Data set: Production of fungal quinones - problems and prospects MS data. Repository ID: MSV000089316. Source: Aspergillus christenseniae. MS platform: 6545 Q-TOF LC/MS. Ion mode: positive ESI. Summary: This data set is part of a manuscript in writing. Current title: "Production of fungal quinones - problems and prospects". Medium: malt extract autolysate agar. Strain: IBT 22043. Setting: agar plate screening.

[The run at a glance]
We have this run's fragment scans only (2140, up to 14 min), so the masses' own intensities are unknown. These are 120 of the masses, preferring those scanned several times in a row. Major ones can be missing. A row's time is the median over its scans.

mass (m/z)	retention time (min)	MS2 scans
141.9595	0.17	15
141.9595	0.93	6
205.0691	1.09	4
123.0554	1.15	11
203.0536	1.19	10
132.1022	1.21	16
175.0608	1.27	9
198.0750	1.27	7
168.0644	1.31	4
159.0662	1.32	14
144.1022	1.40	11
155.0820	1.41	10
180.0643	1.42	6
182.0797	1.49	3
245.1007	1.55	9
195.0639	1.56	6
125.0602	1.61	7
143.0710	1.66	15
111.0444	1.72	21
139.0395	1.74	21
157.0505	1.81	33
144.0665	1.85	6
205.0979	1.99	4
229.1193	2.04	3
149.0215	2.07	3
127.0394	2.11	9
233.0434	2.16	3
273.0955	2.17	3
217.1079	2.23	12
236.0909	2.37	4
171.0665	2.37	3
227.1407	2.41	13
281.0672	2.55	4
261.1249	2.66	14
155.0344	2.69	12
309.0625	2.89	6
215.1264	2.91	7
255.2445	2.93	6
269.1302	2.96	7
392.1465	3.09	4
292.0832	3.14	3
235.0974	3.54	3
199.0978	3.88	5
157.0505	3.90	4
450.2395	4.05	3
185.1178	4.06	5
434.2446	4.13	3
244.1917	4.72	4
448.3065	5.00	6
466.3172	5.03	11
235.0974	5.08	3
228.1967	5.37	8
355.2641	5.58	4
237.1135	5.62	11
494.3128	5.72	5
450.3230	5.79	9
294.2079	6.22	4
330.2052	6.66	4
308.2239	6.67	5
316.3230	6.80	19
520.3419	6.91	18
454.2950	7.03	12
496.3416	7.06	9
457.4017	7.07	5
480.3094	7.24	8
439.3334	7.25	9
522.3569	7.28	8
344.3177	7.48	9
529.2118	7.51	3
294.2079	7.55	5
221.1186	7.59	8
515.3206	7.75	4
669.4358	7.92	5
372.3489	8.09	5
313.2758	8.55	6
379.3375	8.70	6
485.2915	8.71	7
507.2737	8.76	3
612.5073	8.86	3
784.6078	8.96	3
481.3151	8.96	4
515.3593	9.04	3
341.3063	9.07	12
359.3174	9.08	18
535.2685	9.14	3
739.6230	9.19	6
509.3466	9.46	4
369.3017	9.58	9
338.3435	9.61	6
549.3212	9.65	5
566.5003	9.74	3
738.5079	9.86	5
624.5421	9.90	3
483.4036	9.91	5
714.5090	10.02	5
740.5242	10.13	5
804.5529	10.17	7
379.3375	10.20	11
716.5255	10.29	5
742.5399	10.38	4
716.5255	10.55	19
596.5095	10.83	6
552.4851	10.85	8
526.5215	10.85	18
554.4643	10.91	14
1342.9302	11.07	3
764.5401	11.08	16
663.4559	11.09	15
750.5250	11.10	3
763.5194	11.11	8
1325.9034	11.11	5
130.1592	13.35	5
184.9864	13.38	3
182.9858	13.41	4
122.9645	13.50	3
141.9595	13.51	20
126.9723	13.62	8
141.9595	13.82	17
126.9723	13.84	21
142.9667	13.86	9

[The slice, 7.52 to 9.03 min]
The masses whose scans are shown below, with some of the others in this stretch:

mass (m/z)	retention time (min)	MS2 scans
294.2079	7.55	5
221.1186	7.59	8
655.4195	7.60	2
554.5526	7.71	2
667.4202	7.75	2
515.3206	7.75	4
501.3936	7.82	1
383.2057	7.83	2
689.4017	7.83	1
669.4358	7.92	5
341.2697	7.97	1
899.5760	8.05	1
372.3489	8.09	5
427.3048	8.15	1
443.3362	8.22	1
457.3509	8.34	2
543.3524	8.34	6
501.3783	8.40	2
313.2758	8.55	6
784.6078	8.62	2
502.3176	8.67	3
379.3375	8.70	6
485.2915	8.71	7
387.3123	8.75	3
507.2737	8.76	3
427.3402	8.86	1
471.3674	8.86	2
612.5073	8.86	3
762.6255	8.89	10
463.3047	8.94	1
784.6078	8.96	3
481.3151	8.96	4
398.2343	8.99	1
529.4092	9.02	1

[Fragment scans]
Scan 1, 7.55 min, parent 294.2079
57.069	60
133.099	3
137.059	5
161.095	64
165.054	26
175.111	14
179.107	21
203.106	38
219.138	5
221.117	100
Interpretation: Composition C17H28NO3+; not identified further.
Assigned peaks:
- 137.059: C8H9O2+
- 161.095: C11H13O+
- 165.054: C9H9O3+
- 175.111: C12H15O+
- 219.138: C14H19O2+ loss of C3H9NO
- 221.117: C13H17O3+ loss of C4H11N

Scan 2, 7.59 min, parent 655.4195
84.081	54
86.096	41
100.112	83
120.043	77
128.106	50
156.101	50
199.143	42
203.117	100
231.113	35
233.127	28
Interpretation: Tentatively CCC(C)C1NC(=O)C(CC(C)C)NC(=O)C(C)NC(=O)C(CC(C)C)N(C)C(=O)C2CCCCN2C(=O)c2ccccc2NC1=O or a related isomer (C35H54N6O6, [M+H]+). Class: Carboxylic acids and derivatives.
Assigned peaks:
- 84.081: C5H10N+
- 86.096: C5H12N+
- 100.112: C6H14N+
- 120.043: C7H6NO+
- 128.106: C7H14NO+
- 156.101: C8H14NO2+
- 199.143: C10H19N2O2+
- 203.117: C12H15N2O+
- 233.127: C13H17N2O2+
Structure candidates for C35H54N6O6 [M+H]+, most likely first:
- CCC(C)C1NC(=O)C(CC(C)C)NC(=O)C(C)NC(=O)C(CC(C)C)N(C)C(=O)C2CCCCN2C(=O)c2ccccc2NC1=O (0.41)
- none of these (0.59)

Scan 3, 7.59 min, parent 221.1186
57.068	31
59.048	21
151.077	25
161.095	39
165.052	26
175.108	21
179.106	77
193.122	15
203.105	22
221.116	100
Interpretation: Composition C13H17O3+; not identified further. This scan alone may not settle the call.
Assigned peaks:
- 59.048: C3H7O+
- 161.095: C11H13O+ loss of C2H4O2
- 179.106: C11H15O2+ loss of C2H2O
- 193.122: C12H17O2+ loss of CO
- 203.105: C13H15O2+ loss of H2O
- 221.116: C13H17O3+ precursor

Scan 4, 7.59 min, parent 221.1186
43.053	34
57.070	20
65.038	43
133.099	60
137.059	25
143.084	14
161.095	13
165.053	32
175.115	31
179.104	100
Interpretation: Composition C13H17O3+; not identified further. Much of the strong signal is not assigned to this ion.

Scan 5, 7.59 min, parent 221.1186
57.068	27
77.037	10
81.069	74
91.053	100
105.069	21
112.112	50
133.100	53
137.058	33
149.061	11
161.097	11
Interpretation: Likely formula C13H16O3 ([M+H]+, ion C13H17O3+).
Assigned peaks:
- 77.037: C6H5+
- 81.069: C6H9+
- 91.053: C7H7+
- 105.069: C8H9+
- 133.100: C10H13+ loss of C3H4O3
- 137.058: C8H9O2+ loss of C5H8O

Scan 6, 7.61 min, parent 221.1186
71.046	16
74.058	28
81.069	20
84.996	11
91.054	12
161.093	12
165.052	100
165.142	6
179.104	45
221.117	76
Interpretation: Composition C13H17O3+; not identified further. This scan alone may not settle the call. Much of the strong signal is not assigned to this ion.

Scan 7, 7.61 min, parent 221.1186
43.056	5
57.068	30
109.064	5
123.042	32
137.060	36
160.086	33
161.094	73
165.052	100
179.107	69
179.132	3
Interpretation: Composition C13H17O3+; not identified further. This scan alone may not settle the call. Much of the strong signal is not assigned to this ion.

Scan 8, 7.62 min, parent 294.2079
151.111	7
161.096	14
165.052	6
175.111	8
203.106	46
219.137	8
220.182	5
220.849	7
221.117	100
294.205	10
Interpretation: Ion formula probably C17H28NO3+. This ion alone may not settle the call.
Assigned peaks:
- 151.111: C10H15O+
- 175.111: C12H15O+
- 219.137: C14H19O2+ loss of C3H9NO
- 221.117: C13H17O3+ loss of C4H11N
- 294.205: C17H28NO3+ precursor

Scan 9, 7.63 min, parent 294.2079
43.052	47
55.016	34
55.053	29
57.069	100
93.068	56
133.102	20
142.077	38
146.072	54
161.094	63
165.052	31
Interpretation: Composition C17H28NO3+; not identified further. This ion alone may not settle the call.

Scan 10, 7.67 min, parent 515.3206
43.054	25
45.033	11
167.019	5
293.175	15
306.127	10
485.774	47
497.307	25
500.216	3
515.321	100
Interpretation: By mass alone: 45.033 C2H5O+, 43.054 C3H7+.

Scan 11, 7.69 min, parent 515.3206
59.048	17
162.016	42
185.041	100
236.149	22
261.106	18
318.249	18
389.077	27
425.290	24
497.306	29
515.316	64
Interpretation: Losses from the precursor: H2O to 497.306. By mass alone: 59.048 C3H7O+.

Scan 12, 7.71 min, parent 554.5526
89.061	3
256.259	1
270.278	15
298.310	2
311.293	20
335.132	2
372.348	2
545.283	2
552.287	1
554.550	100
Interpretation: Composition C35H72NO3+; not identified further. This scan alone may not settle the call.
Assigned peaks:
- 270.278: C17H36NO+
- 298.310: C19H40NO+
- 311.293: C20H39O2+
- 554.550: C35H72NO3+ precursor

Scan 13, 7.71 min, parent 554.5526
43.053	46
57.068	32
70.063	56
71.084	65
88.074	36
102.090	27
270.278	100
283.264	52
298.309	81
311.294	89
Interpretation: By mass alone: 88.074 C4H10NO+, 71.084 C5H11+, 43.053 C3H7+.

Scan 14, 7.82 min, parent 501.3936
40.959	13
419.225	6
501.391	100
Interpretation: Ion formula probably C30H54NaO4+. This ion alone may not settle the call.

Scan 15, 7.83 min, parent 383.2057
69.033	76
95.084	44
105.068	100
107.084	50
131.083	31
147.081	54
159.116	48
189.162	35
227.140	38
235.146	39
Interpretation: [M+Na]+ of C18H32O7; best candidate, uncertain: Tributyl citrate, CCCCOC(=O)CC(O)(CC(=O)OCCCC)C(=O)OCCCC. This scan alone may not settle the call.
Assigned peaks:
- 69.033: C4H5O+
- 95.084: C7H11+
- 105.068: C8H9+
- 107.084: C8H11+
- 159.116: C12H15+
- 189.162: C14H21+
Structure candidates for C18H32O7 [M+Na]+, most likely first:
- Tributyl citrate, CCCCOC(=O)CC(O)(CC(=O)OCCCC)C(=O)OCCCC (0.52)
- none of these (0.48)

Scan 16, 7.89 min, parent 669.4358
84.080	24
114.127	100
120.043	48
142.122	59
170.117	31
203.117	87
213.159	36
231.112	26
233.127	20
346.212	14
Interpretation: By mass alone: 170.117 C9H16NO2+, 142.122 C8H16NO+, 114.127 C7H16N+, 84.080 C5H10N+. Possible markers: 84.080 (lysine or pipecolate immonium). Tentative formulas, best first: C35H61N2O10+ 0.16.

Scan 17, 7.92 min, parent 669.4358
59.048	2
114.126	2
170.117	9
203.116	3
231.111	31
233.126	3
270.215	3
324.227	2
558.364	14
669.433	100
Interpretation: By mass alone: 170.117 C9H16NO2+, 114.126 C7H16N+, 59.048 C3H7O+.

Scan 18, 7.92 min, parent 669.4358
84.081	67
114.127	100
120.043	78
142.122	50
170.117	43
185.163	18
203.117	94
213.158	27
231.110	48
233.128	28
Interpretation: By mass alone: 170.117 C9H16NO2+, 142.122 C8H16NO+, 114.127 C7H16N+, 84.081 C5H10N+. Possible markers: 84.081 (lysine or pipecolate immonium).

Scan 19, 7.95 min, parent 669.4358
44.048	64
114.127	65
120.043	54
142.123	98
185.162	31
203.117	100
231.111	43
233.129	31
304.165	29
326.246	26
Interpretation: By mass alone: 142.123 C8H16NO+, 114.127 C7H16N+.

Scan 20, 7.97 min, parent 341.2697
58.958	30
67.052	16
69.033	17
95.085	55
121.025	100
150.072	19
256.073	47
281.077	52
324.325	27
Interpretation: By mass alone: 95.085 C7H11+, 69.033 C4H5O+.

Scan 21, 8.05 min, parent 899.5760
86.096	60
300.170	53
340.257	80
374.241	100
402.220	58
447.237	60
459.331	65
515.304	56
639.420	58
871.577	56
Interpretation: By mass alone: 86.096 C5H12N+. Possible markers: 86.096 (leucine or isoleucine immonium).

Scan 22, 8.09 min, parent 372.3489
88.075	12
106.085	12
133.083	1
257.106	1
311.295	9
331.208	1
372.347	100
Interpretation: Likely N,N-bis(2-hydroxyethyl)octadecanamide, CCCCCCCCCCCCCCCCCC(=O)N(CCO)CCO or a close isomer (C22H45NO3, [M+H]+). Class: Fatty Acyls.
Assigned peaks:
- 88.075: C4H10NO+
- 106.085: C4H12NO2+
- 372.347: C22H46NO3+ precursor

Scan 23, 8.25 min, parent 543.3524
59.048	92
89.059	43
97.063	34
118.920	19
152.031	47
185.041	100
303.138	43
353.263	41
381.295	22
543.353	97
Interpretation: Losses from the precursor: C6H10O5 to 381.295. By mass alone: 89.059 C4H9O2+. Possible markers: 89.059 (polyethylene glycol unit).

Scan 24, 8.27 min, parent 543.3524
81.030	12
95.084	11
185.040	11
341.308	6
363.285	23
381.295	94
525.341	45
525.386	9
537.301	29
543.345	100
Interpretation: Tentatively the lipid MGMG 18:0 (C27H52O9, [M+Na]+).
Assigned peaks:
- 81.030: C3H6NaO+
- 185.040: C6H10NaO5+
- 363.285: C21H40NaO3+
- 381.295: C21H42NaO4+
- 543.345: C27H52NaO9+ precursor

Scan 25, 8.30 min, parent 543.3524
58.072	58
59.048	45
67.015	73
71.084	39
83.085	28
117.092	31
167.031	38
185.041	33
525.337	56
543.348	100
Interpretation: Losses from the precursor: H2O to 525.337. By mass alone: 83.085 C6H11+, 59.048 C3H7O+.

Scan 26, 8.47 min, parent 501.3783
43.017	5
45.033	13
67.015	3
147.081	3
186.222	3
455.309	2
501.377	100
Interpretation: By mass alone: 45.033 C2H5O+, 43.017 C2H3O+.

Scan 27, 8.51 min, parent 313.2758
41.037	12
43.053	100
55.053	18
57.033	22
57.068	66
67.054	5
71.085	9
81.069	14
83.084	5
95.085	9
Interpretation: Composition C19H37O3+; not identified further.
Assigned peaks:
- 41.037: C3H5+
- 43.053: C3H7+
- 57.033: C3H5O+
- 67.054: C5H7+
- 71.085: C5H11+
- 81.069: C6H9+
- 83.084: C6H11+
- 95.085: C7H11+

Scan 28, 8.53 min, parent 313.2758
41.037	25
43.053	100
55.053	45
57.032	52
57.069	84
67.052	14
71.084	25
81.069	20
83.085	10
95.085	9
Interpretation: Composition C19H37O3+; not identified further.
Assigned peaks:
- 43.053: C3H7+
- 57.032: C3H5O+
- 71.084: C5H11+
- 81.069: C6H9+
- 83.085: C6H11+
- 95.085: C7H11+

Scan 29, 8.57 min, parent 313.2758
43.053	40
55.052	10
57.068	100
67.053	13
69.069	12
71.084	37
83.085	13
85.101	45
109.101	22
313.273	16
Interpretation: Composition C19H37O3+; not identified further.
Assigned peaks:
- 43.053: C3H7+
- 67.053: C5H7+
- 69.069: C5H9+
- 71.084: C5H11+
- 83.085: C6H11+
- 85.101: C6H13+
- 109.101: C8H13+
- 313.273: C19H37O3+ precursor

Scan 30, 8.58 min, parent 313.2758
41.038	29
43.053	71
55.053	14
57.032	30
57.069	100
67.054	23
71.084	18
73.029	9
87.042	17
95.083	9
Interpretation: Composition C19H37O3+; not identified further.
Assigned peaks:
- 41.038: C3H5+
- 43.053: C3H7+
- 55.053: C4H7+
- 57.069: C4H9+
- 67.054: C5H7+
- 71.084: C5H11+

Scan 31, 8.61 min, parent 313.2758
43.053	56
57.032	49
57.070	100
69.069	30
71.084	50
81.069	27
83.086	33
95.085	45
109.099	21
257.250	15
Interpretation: Composition C19H37O3+; not identified further. Class: Glycerolipids.
Assigned peaks:
- 43.053: C3H7+
- 57.032: C3H5O+
- 57.070: C4H9+
- 69.069: C5H9+
- 71.084: C5H11+
- 81.069: C6H9+
- 83.086: C6H11+
- 95.085: C7H11+

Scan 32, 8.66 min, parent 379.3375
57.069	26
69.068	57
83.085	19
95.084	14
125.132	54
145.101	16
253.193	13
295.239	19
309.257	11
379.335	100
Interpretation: [M+H-H2O]+ of C28H44O; best candidate, uncertain: Ergosterol, CC(C)C(C)C=CC(C)C1CCC2C3=CC=C4CC(O)CCC4(C)C3CCC21C. Class: Steroids and steroid derivatives.
Assigned peaks:
- 57.069: C4H9+
- 69.068: C5H9+
- 83.085: C6H11+
- 125.132: C9H17+
- 145.101: C11H13+
- 253.193: C19H25+
- 295.239: C22H31+ loss of C6H12
- 309.257: C23H33+ loss of C5H10
- 379.335: C28H43+ precursor
Structure candidates for C28H44O [M+H-H2O]+, most likely first:
- Ergosterol, CC(C)C(C)C=CC(C)C1CCC2C3=CC=C4CC(O)CCC4(C)C3CCC21C (0.70)
- none of these (0.30)

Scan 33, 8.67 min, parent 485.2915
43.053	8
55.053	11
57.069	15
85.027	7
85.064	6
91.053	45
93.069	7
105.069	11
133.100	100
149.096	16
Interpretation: Likely CCCc1ccc(C2OC(C(O)CO)C3OC(c4ccc(CCC)cc4)OC(CCC)C3O2)cc1 or a close isomer (C29H40O6, [M+H]+).
Assigned peaks:
- 43.053: C3H7+
- 55.053: C4H7+
- 57.069: C4H9+
- 85.027: C4H5O2+
- 85.064: C5H9O+
- 91.053: C7H7+
- 93.069: C7H9+
- 105.069: C8H9+
- 133.100: C10H13+
- 149.096: C10H13O+
Structure candidates for C29H40O6 [M+H]+, most likely first:
- CCCc1ccc(C2OC(C(O)CO)C3OC(c4ccc(CCC)cc4)OC(CCC)C3O2)cc1 (0.48)
- CCCCC1OC(c2ccc(CCC)cc2)OC2C(C(O)CO)OC(c3ccc(CC)cc3)OC12 (in silico) (0.03)
- none of these (0.49)

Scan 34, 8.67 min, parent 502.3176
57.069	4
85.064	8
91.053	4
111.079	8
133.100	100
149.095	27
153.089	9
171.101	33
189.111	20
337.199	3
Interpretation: Appears at about the same time as scan 33, and the two masses fit one molecule, C29H40O6, as [M+H]+ there and [M+NH4]+ here. [M+NH4]+ of C29H40O6; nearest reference OCC(O)C1OC(c2ccc(CCC)cc2)OC2C(CCC)OC(c3ccc(CCC)cc3)OC12, or a close isomer.
Assigned peaks:
- 85.064: C5H9O+
- 91.053: C7H7+
- 133.100: C10H13+
- 149.095: C10H13O+
- 153.089: C9H13O2+
- 171.101: C9H15O3+
- 189.111: C9H17O4+

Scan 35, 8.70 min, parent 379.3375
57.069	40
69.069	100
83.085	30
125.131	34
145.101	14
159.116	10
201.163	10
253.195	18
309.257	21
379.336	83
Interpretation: Composition C28H43+; not identified further. Class: Steroids and steroid derivatives.
Assigned peaks:
- 57.069: C4H9+
- 69.069: C5H9+
- 83.085: C6H11+
- 125.131: C9H17+
- 145.101: C11H13+
- 159.116: C12H15+
- 201.163: C15H21+
- 253.195: C19H25+
- 309.257: C23H33+ loss of C5H10
- 379.336: C28H43+ precursor
Structure candidates, most likely first:
- Ergosterol, CC(C)C(C)C=CC(C)C1CCC2C3=CC=C4CC(O)CCC4(C)C3CCC21C as [M+H-H2O]+ (0.26)
- CC(C)C(C)C=CC(C)C1CCC2C3C(O)C=C4CC(O)CCC4(C)C3CCC12C as [M+H-2H2O]+ (0.08)
- CC1=C(C=CC2=CCCC3(C)C2CCC3C(C)C=CC(C)C(C)C)CC(O)CC1 as [M+H-H2O]+ (0.04)
- ergosta-7,22-diene-3beta,6beta-diol, CC(C)C(C)C=CC(C)C1CCC2C3=CC(O)C4CC(O)CCC4(C)C3CCC21C as [M+H-2H2O]+ (0.03)
- none of these (0.59)

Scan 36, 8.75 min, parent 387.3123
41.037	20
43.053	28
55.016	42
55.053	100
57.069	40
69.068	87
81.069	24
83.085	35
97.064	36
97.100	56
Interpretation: Likely formula C22H42O5 ([M+H]+, ion C22H43O5+).
Assigned peaks:
- 43.053: C3H7+
- 55.053: C4H7+
- 57.069: C4H9+
- 81.069: C6H9+
- 83.085: C6H11+
- 97.064: C6H9O+
- 97.100: C7H13+

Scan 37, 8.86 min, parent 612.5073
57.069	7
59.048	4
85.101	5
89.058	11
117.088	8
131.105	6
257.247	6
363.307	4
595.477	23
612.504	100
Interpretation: Ion formula probably C32H70NO9+.
Assigned peaks:
- 57.069: C4H9+
- 59.048: C3H7O+
- 85.101: C6H13+
- 257.247: C16H33O2+
- 363.307: C20H43O5+
- 595.477: C32H67O9+ loss of NH3
- 612.504: C32H70NO9+ precursor
Structure candidates for C32H66O9 [M+NH4]+, most likely first:
- CCCCCCCCCCCCCCCCOCCOCCOCCOCCOCCOCCOCCOCCO (0.39)
- none of these (0.61)

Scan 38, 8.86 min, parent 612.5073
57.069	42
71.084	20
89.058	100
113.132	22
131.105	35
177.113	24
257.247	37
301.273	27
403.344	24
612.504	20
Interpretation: Composition C32H70NO9+; not identified further. Class: Organooxygen compounds.
Assigned peaks:
- 57.069: C4H9+
- 71.084: C5H11+
- 113.132: C8H17+
- 131.105: C7H15O2+
- 257.247: C16H33O2+
- 301.273: C18H37O3+
- 612.504: C32H70NO9+ precursor

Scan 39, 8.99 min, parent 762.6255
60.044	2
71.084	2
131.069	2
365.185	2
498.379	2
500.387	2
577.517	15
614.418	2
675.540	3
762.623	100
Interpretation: By mass alone: 71.084 C5H11+, 60.044 C2H6NO+.

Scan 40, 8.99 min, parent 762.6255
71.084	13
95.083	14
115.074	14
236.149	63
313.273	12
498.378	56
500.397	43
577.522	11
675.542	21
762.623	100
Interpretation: By mass alone: 71.084 C5H11+.

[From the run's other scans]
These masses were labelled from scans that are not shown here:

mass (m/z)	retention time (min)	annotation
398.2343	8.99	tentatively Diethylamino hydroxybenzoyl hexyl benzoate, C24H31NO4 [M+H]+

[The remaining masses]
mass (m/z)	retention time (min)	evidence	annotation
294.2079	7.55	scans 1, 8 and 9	C17H28NO3+
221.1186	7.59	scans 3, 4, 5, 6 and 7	probably C13H16O3 [M+H]+
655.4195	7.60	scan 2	tentatively CCC(C)C1NC(=O)C(CC(C)C)NC(=O)C(C)NC(=O)C(CC(C)C)N(C)C(=O)C2CCCCN2C(=O)c2ccccc2NC1=O or an isomer, C35H54N6O6 [M+H]+
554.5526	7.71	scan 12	probably C35H72NO3+
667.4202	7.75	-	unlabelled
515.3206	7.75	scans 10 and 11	unlabelled
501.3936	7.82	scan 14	tentatively C30H54NaO4+
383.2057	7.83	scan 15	tentatively Tributyl citrate, C18H32O7 [M+Na]+, usually a lab contaminant
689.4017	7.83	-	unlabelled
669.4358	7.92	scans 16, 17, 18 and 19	unlabelled
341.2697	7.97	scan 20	unlabelled
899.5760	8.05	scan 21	unlabelled
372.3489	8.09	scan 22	likely N,N-bis(2-hydroxyethyl)octadecanamide or an isomer, C22H45NO3 [M+H]+, usually a lab contaminant
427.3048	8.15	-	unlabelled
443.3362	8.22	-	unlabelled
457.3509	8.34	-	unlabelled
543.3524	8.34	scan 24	tentatively MGMG 18:0, C27H52O9 [M+Na]+
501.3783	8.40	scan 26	unlabelled
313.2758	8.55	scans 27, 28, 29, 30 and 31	C19H37O3+
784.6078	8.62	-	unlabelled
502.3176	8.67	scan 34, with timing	probably [M+NH4]+ of the molecule that gives 485.2915 (C29H40O6)
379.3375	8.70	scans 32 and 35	tentatively Ergosterol, C28H44O [M+H-H2O]+
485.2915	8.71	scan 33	likely CCCc1ccc(C2OC(C(O)CO)C3OC(c4ccc(CCC)cc4)OC(CCC)C3O2)cc1 or an isomer, C29H40O6 [M+H]+
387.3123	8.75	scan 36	probably C22H42O5 [M+H]+
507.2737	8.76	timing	probably [M+Na]+ of the molecule that gives 485.2915 (C29H40O6)
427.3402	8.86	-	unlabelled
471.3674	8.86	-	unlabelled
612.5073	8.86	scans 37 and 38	tentatively C32H70NO9+
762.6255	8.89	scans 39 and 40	unlabelled
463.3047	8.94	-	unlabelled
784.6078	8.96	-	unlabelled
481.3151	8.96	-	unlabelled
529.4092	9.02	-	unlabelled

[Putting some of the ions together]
- At 8.71 min, 3 masses probably come from one molecule, likely CCCc1ccc(C2OC(C(O)CO)C3OC(c4ccc(CCC)cc4)OC(CCC)C3O2)cc1 or an isomer (C29H40O6): 485.2915 [M+H]+, 507.2737 [M+Na]+ and 502.3176 [M+NH4]+.